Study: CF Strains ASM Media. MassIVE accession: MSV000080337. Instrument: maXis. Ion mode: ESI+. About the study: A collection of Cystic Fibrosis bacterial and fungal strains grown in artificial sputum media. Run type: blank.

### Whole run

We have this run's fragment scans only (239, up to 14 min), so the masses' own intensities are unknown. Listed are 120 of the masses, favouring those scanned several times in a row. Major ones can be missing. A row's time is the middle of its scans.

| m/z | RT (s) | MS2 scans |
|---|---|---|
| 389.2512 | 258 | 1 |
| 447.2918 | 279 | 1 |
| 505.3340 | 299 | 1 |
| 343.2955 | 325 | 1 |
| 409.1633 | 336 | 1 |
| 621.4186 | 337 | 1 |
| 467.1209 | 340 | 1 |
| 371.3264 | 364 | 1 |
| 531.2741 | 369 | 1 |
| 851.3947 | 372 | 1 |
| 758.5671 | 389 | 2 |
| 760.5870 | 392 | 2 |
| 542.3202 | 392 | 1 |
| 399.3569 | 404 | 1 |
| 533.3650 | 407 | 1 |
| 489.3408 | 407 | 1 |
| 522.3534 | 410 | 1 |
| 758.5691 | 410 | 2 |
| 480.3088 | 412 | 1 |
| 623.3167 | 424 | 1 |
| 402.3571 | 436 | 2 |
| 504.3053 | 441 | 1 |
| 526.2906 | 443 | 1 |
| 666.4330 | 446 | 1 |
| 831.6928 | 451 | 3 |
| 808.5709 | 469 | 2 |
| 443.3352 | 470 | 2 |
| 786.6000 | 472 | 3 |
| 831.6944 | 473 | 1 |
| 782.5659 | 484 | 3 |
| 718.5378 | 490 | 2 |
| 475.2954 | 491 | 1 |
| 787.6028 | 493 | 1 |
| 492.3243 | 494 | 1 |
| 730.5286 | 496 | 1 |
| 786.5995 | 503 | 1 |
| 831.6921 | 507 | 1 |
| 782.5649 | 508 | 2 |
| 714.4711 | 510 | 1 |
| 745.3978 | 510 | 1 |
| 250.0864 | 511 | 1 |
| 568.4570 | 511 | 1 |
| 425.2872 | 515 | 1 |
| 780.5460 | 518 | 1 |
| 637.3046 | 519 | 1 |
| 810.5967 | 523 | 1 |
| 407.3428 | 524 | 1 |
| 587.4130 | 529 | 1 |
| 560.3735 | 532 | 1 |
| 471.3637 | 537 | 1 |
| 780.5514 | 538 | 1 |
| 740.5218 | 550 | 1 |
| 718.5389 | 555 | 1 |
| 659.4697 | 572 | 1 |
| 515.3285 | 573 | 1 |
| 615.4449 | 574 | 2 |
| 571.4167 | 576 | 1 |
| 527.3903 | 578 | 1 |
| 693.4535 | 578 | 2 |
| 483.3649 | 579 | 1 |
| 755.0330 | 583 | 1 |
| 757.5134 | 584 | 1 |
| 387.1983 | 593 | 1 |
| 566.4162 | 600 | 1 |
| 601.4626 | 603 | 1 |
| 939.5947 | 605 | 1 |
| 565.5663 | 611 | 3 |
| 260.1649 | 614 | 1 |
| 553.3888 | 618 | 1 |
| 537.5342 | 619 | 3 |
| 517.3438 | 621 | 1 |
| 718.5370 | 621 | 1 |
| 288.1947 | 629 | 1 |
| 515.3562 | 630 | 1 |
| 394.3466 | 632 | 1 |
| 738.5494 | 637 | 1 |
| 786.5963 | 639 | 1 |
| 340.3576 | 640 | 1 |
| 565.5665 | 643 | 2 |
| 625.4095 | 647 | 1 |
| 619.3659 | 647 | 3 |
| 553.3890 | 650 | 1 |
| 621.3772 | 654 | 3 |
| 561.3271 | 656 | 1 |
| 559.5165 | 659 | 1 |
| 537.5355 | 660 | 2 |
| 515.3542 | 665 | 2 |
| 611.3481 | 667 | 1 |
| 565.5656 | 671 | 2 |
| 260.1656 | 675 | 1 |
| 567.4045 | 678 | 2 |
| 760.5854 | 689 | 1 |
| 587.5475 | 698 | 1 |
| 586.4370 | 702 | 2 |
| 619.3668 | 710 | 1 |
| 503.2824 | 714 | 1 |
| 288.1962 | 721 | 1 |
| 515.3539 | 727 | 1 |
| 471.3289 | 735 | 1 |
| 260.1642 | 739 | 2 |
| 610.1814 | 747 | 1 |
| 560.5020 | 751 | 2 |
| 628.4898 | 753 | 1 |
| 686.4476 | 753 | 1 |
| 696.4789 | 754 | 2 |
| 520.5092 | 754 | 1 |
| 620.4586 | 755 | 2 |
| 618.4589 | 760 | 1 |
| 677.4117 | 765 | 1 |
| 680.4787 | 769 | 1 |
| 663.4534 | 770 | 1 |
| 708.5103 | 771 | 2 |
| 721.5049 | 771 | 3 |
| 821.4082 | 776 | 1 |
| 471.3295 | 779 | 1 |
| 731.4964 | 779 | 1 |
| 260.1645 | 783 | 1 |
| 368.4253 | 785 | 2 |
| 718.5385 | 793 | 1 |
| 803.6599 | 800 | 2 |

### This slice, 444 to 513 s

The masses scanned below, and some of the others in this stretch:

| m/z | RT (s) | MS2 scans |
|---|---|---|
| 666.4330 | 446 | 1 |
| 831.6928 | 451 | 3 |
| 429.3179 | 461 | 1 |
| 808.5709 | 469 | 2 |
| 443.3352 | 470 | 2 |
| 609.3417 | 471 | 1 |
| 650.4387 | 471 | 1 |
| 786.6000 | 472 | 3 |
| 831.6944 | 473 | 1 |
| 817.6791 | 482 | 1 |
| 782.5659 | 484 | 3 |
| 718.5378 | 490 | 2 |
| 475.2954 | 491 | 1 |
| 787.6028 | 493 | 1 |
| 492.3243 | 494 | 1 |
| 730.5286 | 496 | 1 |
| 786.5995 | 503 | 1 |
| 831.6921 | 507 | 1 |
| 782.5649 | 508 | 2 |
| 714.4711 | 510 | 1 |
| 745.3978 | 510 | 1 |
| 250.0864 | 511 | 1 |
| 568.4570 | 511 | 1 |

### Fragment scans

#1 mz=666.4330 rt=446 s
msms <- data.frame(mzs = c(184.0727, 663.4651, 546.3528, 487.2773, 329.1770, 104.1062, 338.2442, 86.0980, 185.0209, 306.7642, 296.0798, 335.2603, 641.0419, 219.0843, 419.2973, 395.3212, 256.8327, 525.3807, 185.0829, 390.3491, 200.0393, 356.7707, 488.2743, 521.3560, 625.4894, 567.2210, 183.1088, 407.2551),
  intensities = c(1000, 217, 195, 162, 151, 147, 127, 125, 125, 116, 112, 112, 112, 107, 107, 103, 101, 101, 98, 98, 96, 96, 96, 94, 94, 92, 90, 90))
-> Ion formula probably C33H65NO10P+. (p = 0.58).
Peak formulas, by exact mass:
  m/z 104.1062 C5H14NO+
  m/z 184.0727 C5H15NO4P+
  m/z 185.0209 C4H10O6P+
  m/z 338.2442 C16H37NO4P+
  m/z 407.2551 C20H40O6P+
  m/z 419.2973 C22H43O7+
  m/z 525.3807 C30H53O7+

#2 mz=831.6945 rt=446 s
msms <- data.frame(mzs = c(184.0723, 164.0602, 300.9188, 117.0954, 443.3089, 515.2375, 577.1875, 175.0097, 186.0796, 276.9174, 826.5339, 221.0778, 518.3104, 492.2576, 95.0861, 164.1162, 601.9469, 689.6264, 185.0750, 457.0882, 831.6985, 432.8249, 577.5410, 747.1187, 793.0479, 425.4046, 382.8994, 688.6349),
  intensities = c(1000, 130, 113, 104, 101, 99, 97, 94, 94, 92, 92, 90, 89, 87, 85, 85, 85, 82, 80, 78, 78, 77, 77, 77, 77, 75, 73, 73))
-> Tentatively the lipid SM 42:0;O4 (C47H97N2O8P, [M+H-H2O]+). (p = 0.58).
Peak formulas, by exact mass:
  m/z 95.0861 C7H11+
  m/z 184.0723 C5H15NO4P+
  m/z 577.5410 C33H74N2O3P+
  m/z 688.6349 C41H87NO4P+
  m/z 831.6985 C47H96N2O7P+ precursor

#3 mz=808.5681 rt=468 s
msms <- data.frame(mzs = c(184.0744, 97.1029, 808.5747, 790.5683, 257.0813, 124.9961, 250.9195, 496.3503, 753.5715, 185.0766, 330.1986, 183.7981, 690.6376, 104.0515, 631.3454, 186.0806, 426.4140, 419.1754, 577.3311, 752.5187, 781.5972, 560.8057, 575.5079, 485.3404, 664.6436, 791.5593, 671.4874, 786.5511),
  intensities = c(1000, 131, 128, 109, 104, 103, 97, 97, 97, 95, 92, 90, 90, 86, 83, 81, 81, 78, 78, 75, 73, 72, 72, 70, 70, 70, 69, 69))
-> Ion formula probably C42H83NO11P+. (p = 0.62).
Chance of each structure for C42H82NO11P [M+H]+:
  CCCCCCCCCCCCCCCC(=O)OCC(COP(=O)([O-])OCC[N+](C)(C)C)OC(=O)CCCCCCCC1OOC(CCCCCCCC)O1, p=0.47
  none of these, p=0.53
Peak formulas, by exact mass:
  m/z 257.0813 C15H13O4+
  m/z 485.3404 C27H50O5P+
  m/z 808.5747 C42H83NO11P+ precursor

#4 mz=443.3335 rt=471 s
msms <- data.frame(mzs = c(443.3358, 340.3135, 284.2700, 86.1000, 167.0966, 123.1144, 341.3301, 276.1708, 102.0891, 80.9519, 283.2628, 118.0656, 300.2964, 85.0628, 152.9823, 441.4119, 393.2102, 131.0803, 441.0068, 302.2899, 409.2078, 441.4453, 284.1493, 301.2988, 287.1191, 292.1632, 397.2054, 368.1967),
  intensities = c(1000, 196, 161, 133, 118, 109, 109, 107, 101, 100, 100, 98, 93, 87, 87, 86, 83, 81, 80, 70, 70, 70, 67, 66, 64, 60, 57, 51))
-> Low-mass fragments fit 131.0803 C5H11N2O2+, 118.0656 C8H8N+.

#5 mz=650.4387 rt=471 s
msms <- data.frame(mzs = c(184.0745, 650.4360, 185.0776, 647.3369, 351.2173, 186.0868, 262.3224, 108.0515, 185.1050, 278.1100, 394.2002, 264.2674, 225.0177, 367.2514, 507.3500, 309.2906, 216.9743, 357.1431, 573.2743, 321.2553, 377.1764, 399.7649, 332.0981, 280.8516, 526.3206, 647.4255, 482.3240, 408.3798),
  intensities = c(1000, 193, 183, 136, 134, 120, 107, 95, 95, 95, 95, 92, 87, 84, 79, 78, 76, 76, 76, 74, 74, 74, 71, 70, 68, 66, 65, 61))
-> Probably PC 25:1;O, C33H64NO9P, as [M+H]+. (p = 0.75).
Peak formulas, by exact mass:
  m/z 216.9743 C3H6O9P+
  m/z 264.2674 C18H34N+
  m/z 351.2173 C20H31O5+
  m/z 394.2002 C17H33NO7P+
  m/z 482.3240 C23H49NO7P+
  m/z 650.4360 C33H65NO9P+ precursor

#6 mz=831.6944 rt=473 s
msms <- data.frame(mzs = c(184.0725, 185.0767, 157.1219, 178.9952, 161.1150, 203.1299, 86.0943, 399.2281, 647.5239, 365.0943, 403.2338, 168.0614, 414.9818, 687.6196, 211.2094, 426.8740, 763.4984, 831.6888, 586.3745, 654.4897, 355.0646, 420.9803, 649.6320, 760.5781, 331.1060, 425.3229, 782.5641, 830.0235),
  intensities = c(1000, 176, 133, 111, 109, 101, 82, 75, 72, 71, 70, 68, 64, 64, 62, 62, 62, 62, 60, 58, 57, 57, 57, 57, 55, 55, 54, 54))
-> C47H96N2O7P+; most likely C47H92NO7P as [M+NH4]+. No structure assigned. (p = 0.75).
Peak formulas, by exact mass:
  m/z 157.1219 C9H17O2+
  m/z 184.0725 C5H15NO4P+
  m/z 403.2338 C19H36N2O5P+
  m/z 649.6320 C46H81O+
  m/z 831.6888 C47H96N2O7P+ precursor

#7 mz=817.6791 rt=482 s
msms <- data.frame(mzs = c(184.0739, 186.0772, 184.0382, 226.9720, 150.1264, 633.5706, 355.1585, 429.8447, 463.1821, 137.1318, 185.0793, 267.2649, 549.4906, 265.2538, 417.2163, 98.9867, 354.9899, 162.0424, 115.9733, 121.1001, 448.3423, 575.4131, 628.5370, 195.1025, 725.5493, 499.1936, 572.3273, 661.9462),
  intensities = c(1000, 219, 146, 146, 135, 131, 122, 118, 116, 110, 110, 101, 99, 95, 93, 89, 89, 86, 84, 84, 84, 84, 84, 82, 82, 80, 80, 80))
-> Probably PC O-38:2, C46H90NO7P, as [M+NH4]+. (p = 0.75).
Peak formulas, by exact mass:
  m/z 121.1001 C9H13+
  m/z 137.1318 C10H17+
  m/z 150.1264 C10H16N+
  m/z 184.0739 C5H15NO4P+
  m/z 195.1025 C11H15O3+
  m/z 265.2538 C18H33O+
  m/z 448.3423 C27H46NO4+
  m/z 549.4906 C35H65O4+

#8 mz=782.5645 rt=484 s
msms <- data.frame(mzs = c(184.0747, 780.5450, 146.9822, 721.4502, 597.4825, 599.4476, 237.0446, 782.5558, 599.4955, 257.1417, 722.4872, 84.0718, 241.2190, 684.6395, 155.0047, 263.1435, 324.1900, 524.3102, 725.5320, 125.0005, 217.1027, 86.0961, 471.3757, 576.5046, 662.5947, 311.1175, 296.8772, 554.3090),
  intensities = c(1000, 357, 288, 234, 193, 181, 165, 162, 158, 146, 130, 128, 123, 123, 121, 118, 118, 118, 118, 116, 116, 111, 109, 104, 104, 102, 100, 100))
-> Ion formula probably C44H81NO8P+. (p = 0.58).
Peak formulas, by exact mass:
  m/z 86.0961 C5H12N+
  m/z 125.0005 C2H6O4P+
  m/z 217.1027 C17H13+
  m/z 263.1435 C19H19O+
  m/z 524.3102 C28H47NO6P+
  m/z 597.4825 C32H70O7P+

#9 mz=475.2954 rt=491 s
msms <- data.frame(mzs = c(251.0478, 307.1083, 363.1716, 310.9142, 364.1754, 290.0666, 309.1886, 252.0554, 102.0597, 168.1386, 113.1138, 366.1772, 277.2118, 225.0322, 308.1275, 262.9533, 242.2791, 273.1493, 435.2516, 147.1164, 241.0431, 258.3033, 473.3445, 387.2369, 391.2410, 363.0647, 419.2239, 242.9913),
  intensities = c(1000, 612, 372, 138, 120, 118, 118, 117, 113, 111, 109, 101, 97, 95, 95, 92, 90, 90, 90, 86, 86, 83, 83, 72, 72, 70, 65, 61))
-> Ion formula probably C28H44O4P+. This scan alone may not settle the call. (p = 0.83).
Chance of each structure for C28H43O4P [M+H]+:
  CC(C)(C)CC(C)(C)c1ccc(OP(=O)(O)Oc2ccc(C(C)(C)CC(C)(C)C)cc2)cc1, p=0.15
  bis(4-tert-butylphenyl) 2-ethylhexyl phosphate, CCCCC(CC)COP(=O)(Oc1ccc(C(C)(C)C)cc1)Oc1ccc(C(C)(C)C)cc1, p=0.09
  bis(2,4-ditert-butylphenyl) hydrogen phosphate, CC(C)(C)c1ccc(OP(=O)(O)Oc2ccc(C(C)(C)C)cc2C(C)(C)C)c(C(C)(C)C)c1, p=0.05
  bis(4-octylphenyl) hydrogen phosphate, CCCCCCCCc1ccc(OP(=O)(O)Oc2ccc(CCCCCCCC)cc2)cc1, p=0.04
  none of these, p=0.67
Peak formulas, by exact mass:
  m/z 147.1164 C11H15+
  m/z 307.1083 C16H20O4P+
  m/z 363.1716 C20H28O4P+
  m/z 391.2410 C23H36O3P+ loss of C5H8O

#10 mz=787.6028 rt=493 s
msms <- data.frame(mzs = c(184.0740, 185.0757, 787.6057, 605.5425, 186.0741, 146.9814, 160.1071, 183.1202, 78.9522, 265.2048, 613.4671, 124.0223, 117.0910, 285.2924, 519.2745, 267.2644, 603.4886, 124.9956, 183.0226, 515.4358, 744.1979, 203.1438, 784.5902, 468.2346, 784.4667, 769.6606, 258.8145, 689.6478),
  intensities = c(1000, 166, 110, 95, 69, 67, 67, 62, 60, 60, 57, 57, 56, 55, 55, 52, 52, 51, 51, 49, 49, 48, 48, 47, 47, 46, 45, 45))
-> Ion formula probably C44H85NO8P+. The selected precursor is its M+1 isotope peak. (p = 0.67)

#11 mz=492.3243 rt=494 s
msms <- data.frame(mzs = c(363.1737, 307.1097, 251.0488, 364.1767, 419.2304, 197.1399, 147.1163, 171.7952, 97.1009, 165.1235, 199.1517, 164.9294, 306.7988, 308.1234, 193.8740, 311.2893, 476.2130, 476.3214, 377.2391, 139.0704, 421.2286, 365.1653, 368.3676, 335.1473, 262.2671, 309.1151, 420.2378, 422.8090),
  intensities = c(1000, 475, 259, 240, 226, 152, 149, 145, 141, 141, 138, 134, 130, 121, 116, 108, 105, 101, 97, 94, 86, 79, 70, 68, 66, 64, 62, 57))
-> Ion formula probably C28H47NO4P+. This ion alone may not settle the call.

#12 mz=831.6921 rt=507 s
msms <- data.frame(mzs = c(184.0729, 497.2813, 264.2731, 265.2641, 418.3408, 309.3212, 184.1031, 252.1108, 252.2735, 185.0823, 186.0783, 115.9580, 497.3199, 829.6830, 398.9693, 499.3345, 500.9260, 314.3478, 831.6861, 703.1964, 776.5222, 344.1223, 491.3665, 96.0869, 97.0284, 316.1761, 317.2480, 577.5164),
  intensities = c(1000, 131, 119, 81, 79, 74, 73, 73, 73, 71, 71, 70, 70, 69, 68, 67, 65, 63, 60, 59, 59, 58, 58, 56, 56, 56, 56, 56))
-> Tentatively the lipid SM 42:1;O3 (C47H95N2O7P, [M+H]+). (p = 0.57).
Peak formulas, by exact mass:
  m/z 97.0284 C5H5O2+
  m/z 184.0729 C5H15NO4P+
  m/z 265.2641 C17H33N2+
  m/z 317.2480 C21H33O2+

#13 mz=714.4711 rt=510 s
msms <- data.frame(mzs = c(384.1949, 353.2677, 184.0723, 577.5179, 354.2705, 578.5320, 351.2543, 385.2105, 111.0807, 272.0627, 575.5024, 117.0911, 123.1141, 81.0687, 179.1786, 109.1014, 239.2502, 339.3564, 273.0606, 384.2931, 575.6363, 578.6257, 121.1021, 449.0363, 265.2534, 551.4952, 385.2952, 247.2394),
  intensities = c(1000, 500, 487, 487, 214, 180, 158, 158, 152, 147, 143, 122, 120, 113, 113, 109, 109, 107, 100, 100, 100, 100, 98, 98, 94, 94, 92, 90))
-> Tentatively the lipid PS 32:2 (C38H70NO10P, [M+H-H2O]+). (p = 0.58).
Peak formulas, by exact mass:
  m/z 81.0687 C6H9+
  m/z 109.1014 C8H13+
  m/z 111.0807 C7H11O+
  m/z 117.0911 C6H13O2+
  m/z 121.1021 C9H13+
  m/z 179.1786 C13H23+
  m/z 184.0723 C5H15NO4P+
  m/z 265.2534 C18H33O+
  m/z 351.2543 C21H35O4+
  m/z 353.2677 C21H37O4+
  m/z 385.2952 C22H41O5+
  m/z 575.5024 C37H67O4+
  m/z 577.5179 C37H69O4+

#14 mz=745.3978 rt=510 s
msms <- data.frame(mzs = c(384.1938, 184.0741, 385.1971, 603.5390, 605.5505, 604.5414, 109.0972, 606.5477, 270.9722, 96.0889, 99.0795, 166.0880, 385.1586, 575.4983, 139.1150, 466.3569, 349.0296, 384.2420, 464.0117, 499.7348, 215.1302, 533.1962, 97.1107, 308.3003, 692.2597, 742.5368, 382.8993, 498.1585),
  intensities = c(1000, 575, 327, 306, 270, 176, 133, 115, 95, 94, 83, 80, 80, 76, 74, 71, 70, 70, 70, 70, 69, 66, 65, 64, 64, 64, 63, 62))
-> Formula candidates: C37H61O15+, score 0.11.

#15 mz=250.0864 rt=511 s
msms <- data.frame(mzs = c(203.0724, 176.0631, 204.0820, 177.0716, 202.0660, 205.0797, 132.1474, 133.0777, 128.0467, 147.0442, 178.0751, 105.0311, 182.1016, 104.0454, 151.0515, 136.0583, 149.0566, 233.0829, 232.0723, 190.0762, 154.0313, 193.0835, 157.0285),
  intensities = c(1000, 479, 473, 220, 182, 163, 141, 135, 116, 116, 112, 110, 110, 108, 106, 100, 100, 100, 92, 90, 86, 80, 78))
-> Ion formula probably C16H12NO2+. This spectrum alone may not be enough to confirm it. (p = 0.66).
Peak formulas, by exact mass:
  m/z 147.0442 C9H7O2+
  m/z 202.0660 C15H8N+ loss of CH4O2
  m/z 204.0820 C15H10N+ loss of CH2O2

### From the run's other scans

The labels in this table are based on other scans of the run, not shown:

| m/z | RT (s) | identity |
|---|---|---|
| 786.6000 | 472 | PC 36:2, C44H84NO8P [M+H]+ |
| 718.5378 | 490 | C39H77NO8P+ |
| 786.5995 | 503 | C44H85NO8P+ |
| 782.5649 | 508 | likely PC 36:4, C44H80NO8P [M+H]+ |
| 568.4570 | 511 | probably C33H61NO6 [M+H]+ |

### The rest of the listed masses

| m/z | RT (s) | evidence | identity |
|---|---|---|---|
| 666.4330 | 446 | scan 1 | tentatively C33H65NO10P+ |
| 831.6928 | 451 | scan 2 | tentatively SM 42:0;O4, C47H97N2O8P [M+H-H2O]+ |
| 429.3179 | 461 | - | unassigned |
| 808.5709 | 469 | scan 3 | tentatively C42H83NO11P+ |
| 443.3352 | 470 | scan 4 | unassigned |
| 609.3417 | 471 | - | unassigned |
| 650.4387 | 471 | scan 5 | likely PC 25:1;O, C33H64NO9P [M+H]+ |
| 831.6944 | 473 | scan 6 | probably C47H92NO7P [M+NH4]+ |
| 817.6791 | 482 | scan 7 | likely PC O-38:2, C46H90NO7P [M+NH4]+ |
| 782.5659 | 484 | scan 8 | tentatively C44H81NO8P+ |
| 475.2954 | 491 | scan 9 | tentatively C28H44O4P+ |
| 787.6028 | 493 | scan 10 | perhaps an isotope peak of C44H85NO8P+ |
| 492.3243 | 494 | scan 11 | tentatively C28H47NO4P+ |
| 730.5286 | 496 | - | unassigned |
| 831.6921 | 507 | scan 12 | tentatively SM 42:1;O3, C47H95N2O7P [M+H]+ |
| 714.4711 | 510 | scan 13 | tentatively PS 32:2, C38H70NO10P [M+H-H2O]+ |
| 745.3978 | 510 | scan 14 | unassigned |
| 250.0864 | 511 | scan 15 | tentatively C16H12NO2+ |